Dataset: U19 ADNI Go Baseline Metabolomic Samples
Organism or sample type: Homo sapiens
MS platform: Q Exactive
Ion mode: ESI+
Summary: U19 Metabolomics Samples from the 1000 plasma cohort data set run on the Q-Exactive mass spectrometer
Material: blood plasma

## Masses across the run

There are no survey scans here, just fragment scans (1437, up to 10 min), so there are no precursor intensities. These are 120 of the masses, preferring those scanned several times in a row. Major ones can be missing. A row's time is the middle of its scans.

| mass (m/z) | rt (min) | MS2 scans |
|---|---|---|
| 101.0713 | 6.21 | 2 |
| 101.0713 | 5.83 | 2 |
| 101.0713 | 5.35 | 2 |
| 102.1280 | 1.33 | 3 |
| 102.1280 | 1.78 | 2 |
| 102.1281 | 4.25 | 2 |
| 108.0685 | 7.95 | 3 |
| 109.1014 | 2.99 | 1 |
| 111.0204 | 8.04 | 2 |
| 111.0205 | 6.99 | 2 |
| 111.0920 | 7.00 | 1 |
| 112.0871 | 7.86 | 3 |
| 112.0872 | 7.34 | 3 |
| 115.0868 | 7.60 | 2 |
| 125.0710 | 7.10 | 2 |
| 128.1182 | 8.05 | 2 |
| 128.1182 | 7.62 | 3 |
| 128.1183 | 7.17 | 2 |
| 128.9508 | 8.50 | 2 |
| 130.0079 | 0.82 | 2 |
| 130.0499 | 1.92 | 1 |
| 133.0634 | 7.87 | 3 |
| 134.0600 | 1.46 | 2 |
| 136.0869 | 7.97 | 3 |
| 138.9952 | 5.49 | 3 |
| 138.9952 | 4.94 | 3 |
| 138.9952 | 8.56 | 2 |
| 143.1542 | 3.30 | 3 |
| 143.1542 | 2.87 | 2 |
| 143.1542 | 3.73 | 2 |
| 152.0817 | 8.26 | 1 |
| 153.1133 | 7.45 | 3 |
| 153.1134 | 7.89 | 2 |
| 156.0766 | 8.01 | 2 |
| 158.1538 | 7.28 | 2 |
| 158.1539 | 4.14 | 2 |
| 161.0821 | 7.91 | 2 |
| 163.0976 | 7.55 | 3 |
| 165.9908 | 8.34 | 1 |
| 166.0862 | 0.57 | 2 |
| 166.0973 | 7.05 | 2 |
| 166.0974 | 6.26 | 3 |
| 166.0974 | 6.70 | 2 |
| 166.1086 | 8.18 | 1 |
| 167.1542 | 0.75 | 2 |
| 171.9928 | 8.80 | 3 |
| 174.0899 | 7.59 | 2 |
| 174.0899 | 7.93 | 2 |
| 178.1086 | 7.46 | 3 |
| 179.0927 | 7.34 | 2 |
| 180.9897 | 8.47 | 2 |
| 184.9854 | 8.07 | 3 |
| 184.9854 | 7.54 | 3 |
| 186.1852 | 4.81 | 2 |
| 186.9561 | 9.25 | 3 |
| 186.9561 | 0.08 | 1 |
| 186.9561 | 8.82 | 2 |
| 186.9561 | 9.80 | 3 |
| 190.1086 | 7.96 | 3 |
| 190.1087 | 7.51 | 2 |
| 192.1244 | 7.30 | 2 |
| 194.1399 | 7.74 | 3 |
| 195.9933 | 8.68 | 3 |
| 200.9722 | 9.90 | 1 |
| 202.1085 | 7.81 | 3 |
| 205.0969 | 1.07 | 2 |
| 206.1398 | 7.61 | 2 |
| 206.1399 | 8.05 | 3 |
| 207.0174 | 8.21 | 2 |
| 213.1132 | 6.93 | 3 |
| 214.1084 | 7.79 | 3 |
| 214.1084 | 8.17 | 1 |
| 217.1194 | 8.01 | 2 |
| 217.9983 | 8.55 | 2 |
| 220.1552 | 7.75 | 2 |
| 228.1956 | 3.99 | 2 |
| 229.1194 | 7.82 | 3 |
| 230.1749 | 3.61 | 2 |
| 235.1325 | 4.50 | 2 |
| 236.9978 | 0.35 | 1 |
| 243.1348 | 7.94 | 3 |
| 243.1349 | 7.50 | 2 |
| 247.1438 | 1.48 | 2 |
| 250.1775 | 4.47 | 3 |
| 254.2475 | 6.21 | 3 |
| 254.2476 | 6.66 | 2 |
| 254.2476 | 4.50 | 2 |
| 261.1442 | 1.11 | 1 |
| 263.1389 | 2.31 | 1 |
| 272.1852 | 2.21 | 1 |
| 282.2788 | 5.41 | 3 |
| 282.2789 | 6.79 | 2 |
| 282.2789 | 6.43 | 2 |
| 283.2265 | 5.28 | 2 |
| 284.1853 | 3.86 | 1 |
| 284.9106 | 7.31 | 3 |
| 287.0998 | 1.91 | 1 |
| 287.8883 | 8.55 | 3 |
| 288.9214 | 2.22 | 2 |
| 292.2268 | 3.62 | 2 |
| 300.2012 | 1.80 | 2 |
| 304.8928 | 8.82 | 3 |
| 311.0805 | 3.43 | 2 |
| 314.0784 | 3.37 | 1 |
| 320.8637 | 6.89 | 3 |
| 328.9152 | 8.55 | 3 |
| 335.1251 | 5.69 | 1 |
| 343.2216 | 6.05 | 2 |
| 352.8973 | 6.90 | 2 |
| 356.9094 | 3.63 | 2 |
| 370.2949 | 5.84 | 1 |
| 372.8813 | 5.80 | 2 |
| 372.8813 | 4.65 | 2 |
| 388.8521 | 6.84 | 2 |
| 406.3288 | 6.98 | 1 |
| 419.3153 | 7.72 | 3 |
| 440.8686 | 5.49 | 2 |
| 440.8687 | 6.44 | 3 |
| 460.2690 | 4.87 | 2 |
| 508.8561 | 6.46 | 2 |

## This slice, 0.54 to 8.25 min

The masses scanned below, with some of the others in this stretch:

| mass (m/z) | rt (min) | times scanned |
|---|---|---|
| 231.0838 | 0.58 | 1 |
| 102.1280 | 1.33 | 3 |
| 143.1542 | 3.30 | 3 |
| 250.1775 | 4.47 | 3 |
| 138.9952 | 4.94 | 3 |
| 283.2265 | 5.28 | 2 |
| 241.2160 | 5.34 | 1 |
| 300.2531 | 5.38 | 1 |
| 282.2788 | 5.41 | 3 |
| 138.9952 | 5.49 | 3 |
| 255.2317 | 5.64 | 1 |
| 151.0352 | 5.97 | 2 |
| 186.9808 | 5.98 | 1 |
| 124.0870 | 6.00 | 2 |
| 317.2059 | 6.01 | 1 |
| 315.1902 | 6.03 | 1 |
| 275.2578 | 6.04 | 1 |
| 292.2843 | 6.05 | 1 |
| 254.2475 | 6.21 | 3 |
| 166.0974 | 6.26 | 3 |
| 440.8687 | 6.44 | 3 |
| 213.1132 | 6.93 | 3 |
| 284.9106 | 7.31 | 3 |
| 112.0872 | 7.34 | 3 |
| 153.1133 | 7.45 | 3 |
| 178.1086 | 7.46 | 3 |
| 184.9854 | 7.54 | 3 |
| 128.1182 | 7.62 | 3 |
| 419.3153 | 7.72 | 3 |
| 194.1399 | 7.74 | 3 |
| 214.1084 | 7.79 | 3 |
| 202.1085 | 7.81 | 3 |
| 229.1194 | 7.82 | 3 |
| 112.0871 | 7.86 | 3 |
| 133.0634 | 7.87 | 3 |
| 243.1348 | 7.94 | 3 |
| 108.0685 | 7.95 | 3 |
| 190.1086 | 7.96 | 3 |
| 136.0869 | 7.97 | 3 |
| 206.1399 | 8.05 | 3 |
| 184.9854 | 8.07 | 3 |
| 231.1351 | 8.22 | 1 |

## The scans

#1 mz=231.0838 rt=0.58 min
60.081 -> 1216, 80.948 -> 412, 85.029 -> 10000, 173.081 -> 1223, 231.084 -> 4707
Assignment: Composition C8H16NaO6+; not identified further. Another ion of the same compound would help confirm this.
Assigned peaks: m/z 85.029 C4H5O2+; m/z 173.081 C8H13O4+; m/z 231.084 precursor

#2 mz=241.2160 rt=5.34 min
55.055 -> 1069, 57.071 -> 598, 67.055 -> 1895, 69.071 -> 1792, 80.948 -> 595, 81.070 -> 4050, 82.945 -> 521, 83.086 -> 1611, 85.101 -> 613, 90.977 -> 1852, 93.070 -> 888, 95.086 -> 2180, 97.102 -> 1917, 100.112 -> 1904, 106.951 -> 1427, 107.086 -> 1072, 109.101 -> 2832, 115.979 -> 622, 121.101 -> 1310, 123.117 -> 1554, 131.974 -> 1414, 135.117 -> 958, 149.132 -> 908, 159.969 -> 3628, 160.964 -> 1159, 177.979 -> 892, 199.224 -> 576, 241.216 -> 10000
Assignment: Ion C15H29O2+, likely [M+H]+ of C15H28O2; structure open.
Assigned peaks: m/z 55.055 C4H7+; m/z 57.071 C4H9+; m/z 67.055 C5H7+; m/z 69.071 C5H9+; m/z 81.070 C6H9+; m/z 83.086 C6H11+; m/z 85.101 C6H13+; m/z 93.070 C7H9+; m/z 95.086 C7H11+; m/z 97.102 C7H13+; m/z 107.086 C8H11+; m/z 109.101 C8H13+; m/z 121.101 C9H13+; m/z 123.117 C9H15+; m/z 241.216 precursor

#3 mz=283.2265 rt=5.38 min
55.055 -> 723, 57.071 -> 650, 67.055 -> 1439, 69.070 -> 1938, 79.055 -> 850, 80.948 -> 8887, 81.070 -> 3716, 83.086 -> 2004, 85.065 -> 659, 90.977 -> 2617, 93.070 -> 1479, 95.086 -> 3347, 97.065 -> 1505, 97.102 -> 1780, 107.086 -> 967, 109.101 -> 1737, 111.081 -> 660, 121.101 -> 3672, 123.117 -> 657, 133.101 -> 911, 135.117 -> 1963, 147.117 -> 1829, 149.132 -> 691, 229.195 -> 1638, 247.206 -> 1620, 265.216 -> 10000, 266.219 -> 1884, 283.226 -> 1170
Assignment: Composition C17H31O3+; not identified further.
Assigned peaks: m/z 55.055 C4H7+; m/z 57.071 C4H9+; m/z 67.055 C5H7+; m/z 69.070 C5H9+; m/z 79.055 C6H7+; m/z 81.070 C6H9+; m/z 83.086 C6H11+; m/z 85.065 C5H9O+; m/z 93.070 C7H9+; m/z 95.086 C7H11+; m/z 97.065 C6H9O+; m/z 97.102 C7H13+; m/z 107.086 C8H11+; m/z 109.101 C8H13+; m/z 111.081 C7H11O+; m/z 121.101 C9H13+; m/z 123.117 C9H15+; m/z 133.101 C10H13+; m/z 135.117 C10H15+; m/z 147.117 C11H15+; m/z 149.132 C11H17+; m/z 229.195 C17H25+ loss of 3 H2O; m/z 247.206 C17H27O+ loss of 2 H2O; m/z 265.216 C17H29O2+ loss of H2O; m/z 283.226 precursor

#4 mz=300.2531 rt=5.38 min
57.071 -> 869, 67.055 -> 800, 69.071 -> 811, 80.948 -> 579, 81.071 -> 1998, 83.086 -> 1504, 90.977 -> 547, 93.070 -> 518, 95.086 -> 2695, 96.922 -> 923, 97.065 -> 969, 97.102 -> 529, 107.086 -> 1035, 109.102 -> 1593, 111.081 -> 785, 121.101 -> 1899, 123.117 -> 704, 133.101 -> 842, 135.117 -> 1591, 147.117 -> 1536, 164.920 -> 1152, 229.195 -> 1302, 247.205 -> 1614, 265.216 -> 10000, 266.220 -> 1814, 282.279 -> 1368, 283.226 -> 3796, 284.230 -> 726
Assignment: Ion C17H34NO3+, likely [M+NH4]+ of C17H30O3; structure open.
Assigned peaks: m/z 57.071 C4H9+; m/z 67.055 C5H7+; m/z 69.071 C5H9+; m/z 81.071 C6H9+; m/z 83.086 C6H11+; m/z 93.070 C7H9+; m/z 95.086 C7H11+; m/z 97.065 C6H9O+; m/z 97.102 C7H13+; m/z 107.086 C8H11+; m/z 109.102 C8H13+; m/z 111.081 C7H11O+; m/z 121.101 C9H13+; m/z 123.117 C9H15+; m/z 133.101 C10H13+; m/z 135.117 C10H15+; m/z 147.117 C11H15+; m/z 229.195 C17H25+; m/z 247.205 C17H27O+ loss of 2 H2O + NH3; m/z 265.216 C17H29O2+ loss of H2O + NH3; m/z 283.226 C17H31O3+ loss of NH3

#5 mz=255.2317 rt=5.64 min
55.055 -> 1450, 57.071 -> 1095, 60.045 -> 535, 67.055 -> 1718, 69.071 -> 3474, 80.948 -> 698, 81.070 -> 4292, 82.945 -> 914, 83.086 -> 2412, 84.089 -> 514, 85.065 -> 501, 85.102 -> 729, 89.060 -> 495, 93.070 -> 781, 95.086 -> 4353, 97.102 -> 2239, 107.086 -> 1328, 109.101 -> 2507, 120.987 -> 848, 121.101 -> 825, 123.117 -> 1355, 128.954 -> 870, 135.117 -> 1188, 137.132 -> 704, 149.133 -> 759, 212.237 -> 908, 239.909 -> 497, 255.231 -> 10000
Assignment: Composition C16H31O2+; not identified further.
Assigned peaks: m/z 55.055 C4H7+; m/z 57.071 C4H9+; m/z 67.055 C5H7+; m/z 69.071 C5H9+; m/z 81.070 C6H9+; m/z 83.086 C6H11+; m/z 85.065 C5H9O+; m/z 85.102 C6H13+; m/z 93.070 C7H9+; m/z 95.086 C7H11+; m/z 97.102 C7H13+; m/z 107.086 C8H11+; m/z 109.101 C8H13+; m/z 121.101 C9H13+; m/z 123.117 C9H15+; m/z 135.117 C10H15+; m/z 137.132 C10H17+; m/z 255.231 precursor

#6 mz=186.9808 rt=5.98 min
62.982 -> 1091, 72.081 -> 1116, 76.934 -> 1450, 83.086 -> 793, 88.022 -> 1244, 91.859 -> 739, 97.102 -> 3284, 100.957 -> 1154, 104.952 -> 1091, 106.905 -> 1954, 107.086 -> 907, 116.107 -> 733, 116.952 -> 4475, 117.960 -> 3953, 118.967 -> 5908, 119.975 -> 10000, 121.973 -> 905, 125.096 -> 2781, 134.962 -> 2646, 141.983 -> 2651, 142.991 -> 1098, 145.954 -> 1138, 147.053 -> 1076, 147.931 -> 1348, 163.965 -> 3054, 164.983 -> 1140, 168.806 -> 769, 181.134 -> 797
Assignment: Likely inorganic or metal-containing ion.

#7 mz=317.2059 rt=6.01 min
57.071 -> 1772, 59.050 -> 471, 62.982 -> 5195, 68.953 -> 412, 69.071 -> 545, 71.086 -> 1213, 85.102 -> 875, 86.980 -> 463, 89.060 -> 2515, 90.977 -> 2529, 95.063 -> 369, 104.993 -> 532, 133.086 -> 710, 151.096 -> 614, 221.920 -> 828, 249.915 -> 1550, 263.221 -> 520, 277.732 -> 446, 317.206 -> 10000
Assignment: Fragments with one fitting formula: 151.096 C6H15O4+, 133.086 C6H13O3+, 89.060 C4H9O2+, 85.102 C6H13+. Possible markers: 89.060 (polyethylene glycol unit). No formula scored well. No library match.

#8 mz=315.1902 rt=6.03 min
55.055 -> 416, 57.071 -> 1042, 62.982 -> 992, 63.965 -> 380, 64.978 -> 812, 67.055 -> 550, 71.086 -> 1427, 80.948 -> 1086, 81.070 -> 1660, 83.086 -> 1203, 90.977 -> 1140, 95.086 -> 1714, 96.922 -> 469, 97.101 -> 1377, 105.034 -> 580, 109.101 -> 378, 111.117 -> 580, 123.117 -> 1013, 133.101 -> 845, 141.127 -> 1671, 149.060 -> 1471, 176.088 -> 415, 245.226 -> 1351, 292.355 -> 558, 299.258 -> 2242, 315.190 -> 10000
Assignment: Fragments with one fitting formula: 141.127 C9H17O+, 133.101 C10H13+, 123.117 C9H15+, 109.101 C8H13+, 97.101 C7H13+, 95.086 C7H11+, 81.070 C6H9+. No formula scored well. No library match.

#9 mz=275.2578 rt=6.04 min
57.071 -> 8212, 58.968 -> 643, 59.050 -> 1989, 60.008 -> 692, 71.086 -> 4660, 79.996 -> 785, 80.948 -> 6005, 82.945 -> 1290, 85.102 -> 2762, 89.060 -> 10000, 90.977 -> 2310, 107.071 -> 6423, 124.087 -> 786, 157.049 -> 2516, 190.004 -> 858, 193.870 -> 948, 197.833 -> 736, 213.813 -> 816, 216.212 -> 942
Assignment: [M+H]+ of C16H34O3; a weak lead is 2-(2-dodecoxyethoxy)ethanol, CCCCCCCCCCCCOCCOCCO or something close to it. Class: Organooxygen compounds.
Assigned peaks: m/z 57.071 C4H9+; m/z 59.050 C3H7O+; m/z 71.086 C5H11+; m/z 85.102 C6H13+; m/z 107.071 C4H11O3+

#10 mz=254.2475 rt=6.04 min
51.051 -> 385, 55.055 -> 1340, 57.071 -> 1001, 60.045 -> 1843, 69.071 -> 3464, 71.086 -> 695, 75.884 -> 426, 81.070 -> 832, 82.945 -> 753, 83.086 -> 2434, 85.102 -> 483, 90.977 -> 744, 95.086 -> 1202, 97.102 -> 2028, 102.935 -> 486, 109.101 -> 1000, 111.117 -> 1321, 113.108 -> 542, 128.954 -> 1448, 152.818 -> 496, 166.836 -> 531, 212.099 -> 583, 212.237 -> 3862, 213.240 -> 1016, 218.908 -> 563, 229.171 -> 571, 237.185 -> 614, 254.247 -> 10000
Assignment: Ion C16H32NO+, likely [M+H]+ of C16H31NO; structure open.
Assigned peaks: m/z 55.055 C4H7+; m/z 57.071 C4H9+; m/z 60.045 C2H6NO+; m/z 69.071 C5H9+; m/z 71.086 C5H11+; m/z 81.070 C6H9+; m/z 83.086 C6H11+; m/z 85.102 C6H13+; m/z 95.086 C7H11+; m/z 97.102 C7H13+; m/z 109.101 C8H13+; m/z 111.117 C8H15+; m/z 212.237 C14H30N+ loss of C2H2O; m/z 254.247 precursor

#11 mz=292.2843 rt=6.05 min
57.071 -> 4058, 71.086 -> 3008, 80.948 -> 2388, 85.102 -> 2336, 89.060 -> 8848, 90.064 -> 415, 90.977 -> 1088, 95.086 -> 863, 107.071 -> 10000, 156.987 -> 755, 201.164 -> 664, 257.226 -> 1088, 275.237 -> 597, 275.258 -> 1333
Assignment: Elutes with scan 9, and together they fit one molecule, C16H34O3, as [M+H]+ there and [M+NH4]+ here. [M+NH4]+ of C16H34O3; a weak lead is 2-(2-dodecoxyethoxy)ethanol, CCCCCCCCCCCCOCCOCCO or something close to it. Class: Organooxygen compounds.
Assigned peaks: m/z 57.071 C4H9+; m/z 71.086 C5H11+; m/z 85.102 C6H13+; m/z 95.086 C7H11+; m/z 107.071 C4H11O3+; m/z 275.258 C16H35O3+ loss of NH3

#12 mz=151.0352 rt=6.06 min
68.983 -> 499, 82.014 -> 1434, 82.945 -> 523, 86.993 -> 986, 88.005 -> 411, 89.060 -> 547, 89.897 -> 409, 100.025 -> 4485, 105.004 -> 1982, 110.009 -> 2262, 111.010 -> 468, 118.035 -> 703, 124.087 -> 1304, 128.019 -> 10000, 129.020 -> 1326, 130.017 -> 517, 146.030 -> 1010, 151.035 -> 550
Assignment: Likely magnesium adduct ion: MgC5H7N2O2+.

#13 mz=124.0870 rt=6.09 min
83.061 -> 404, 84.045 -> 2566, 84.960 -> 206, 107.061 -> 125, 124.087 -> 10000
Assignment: Composition C6H10N3+; not identified further. A better scan would help confirm this.

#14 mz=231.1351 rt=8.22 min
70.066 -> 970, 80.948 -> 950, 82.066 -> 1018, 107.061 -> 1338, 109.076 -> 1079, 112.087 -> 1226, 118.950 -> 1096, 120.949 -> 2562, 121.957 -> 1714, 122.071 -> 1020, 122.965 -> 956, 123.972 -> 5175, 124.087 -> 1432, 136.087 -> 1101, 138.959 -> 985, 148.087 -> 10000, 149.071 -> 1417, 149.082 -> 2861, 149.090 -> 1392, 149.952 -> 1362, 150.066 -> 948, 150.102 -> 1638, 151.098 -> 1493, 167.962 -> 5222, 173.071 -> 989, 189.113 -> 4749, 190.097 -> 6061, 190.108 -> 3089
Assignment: Composition C11H15N6+; not identified further. Another ion of the same compound would help confirm this.
Assigned peaks: m/z 70.066 C4H8N+; m/z 82.066 C5H8N+; m/z 107.061 C6H7N2+; m/z 109.076 C6H9N2+; m/z 112.087 C5H10N3+; m/z 122.071 C6H8N3+; m/z 124.087 C6H10N3+; m/z 136.087 C7H10N3+ loss of C4H5N3; m/z 148.087 C8H10N3+ loss of C3H5N3; m/z 149.082 C7H9N4+ loss of C4H6N2; m/z 150.102 C8H12N3+ loss of C3H3N3; m/z 151.098 C7H11N4+ loss of C4H4N2; m/z 189.113 C10H13N4+ loss of CH2N2; m/z 190.108 C9H12N5+ loss of C2H3N

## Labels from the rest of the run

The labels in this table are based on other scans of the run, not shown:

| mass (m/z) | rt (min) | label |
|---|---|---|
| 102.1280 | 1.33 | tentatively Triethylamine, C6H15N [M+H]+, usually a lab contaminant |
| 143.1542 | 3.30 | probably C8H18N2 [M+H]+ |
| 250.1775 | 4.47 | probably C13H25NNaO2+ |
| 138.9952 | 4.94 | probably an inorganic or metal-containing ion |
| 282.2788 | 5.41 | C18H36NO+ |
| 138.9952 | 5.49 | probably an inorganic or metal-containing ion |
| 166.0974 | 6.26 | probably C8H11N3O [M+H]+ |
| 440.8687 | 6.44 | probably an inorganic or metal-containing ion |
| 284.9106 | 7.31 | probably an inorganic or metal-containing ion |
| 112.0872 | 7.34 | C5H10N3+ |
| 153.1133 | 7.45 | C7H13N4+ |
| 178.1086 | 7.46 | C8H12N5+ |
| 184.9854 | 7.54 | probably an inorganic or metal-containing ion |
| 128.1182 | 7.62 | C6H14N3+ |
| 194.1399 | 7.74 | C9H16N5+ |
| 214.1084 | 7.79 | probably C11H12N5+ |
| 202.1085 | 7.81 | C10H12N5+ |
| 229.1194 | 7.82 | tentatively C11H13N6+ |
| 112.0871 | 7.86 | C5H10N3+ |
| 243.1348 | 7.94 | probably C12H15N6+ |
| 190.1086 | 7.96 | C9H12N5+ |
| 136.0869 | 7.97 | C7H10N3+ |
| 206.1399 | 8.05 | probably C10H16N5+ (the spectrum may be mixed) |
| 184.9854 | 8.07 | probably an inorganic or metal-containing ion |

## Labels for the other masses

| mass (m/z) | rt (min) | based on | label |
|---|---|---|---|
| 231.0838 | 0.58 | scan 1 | probably C8H16NaO6+ |
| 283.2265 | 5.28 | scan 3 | C17H31O3+ |
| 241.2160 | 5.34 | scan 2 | probably C15H28O2 [M+H]+ |
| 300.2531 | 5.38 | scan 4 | probably C17H30O3 [M+NH4]+ |
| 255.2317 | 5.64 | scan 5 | C16H31O2+ |
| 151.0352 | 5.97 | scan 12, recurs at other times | probably a magnesium adduct ion (perhaps background, or a peak's tail) |
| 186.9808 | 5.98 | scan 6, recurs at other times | probably an inorganic or metal-containing ion (perhaps background, or a peak's tail) |
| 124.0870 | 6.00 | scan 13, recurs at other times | probably C6H10N3+ (perhaps background, or a peak's tail) |
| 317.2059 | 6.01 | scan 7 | unlabelled |
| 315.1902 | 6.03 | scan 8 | unlabelled |
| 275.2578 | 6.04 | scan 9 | tentatively 2-(2-dodecoxyethoxy)ethanol or an isomer, C16H34O3 [M+H]+, usually a lab contaminant |
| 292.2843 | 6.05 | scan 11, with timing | probably [M+NH4]+ of the molecule that gives 275.2578 (tentatively 2-(2-dodecoxyethoxy)ethanol or an isomer), usually a lab contaminant |
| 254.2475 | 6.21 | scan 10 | probably C16H31NO [M+H]+ |
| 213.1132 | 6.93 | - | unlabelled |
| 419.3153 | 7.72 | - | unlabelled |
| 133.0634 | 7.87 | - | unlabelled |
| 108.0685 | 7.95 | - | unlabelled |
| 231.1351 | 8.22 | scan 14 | probably C11H15N6+ |

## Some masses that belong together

- At 6.04 min, 2 masses probably come from one molecule, tentatively 2-(2-dodecoxyethoxy)ethanol or an isomer (C16H34O3), usually a lab contaminant: 275.2578 [M+H]+ and 292.2843 [M+NH4]+.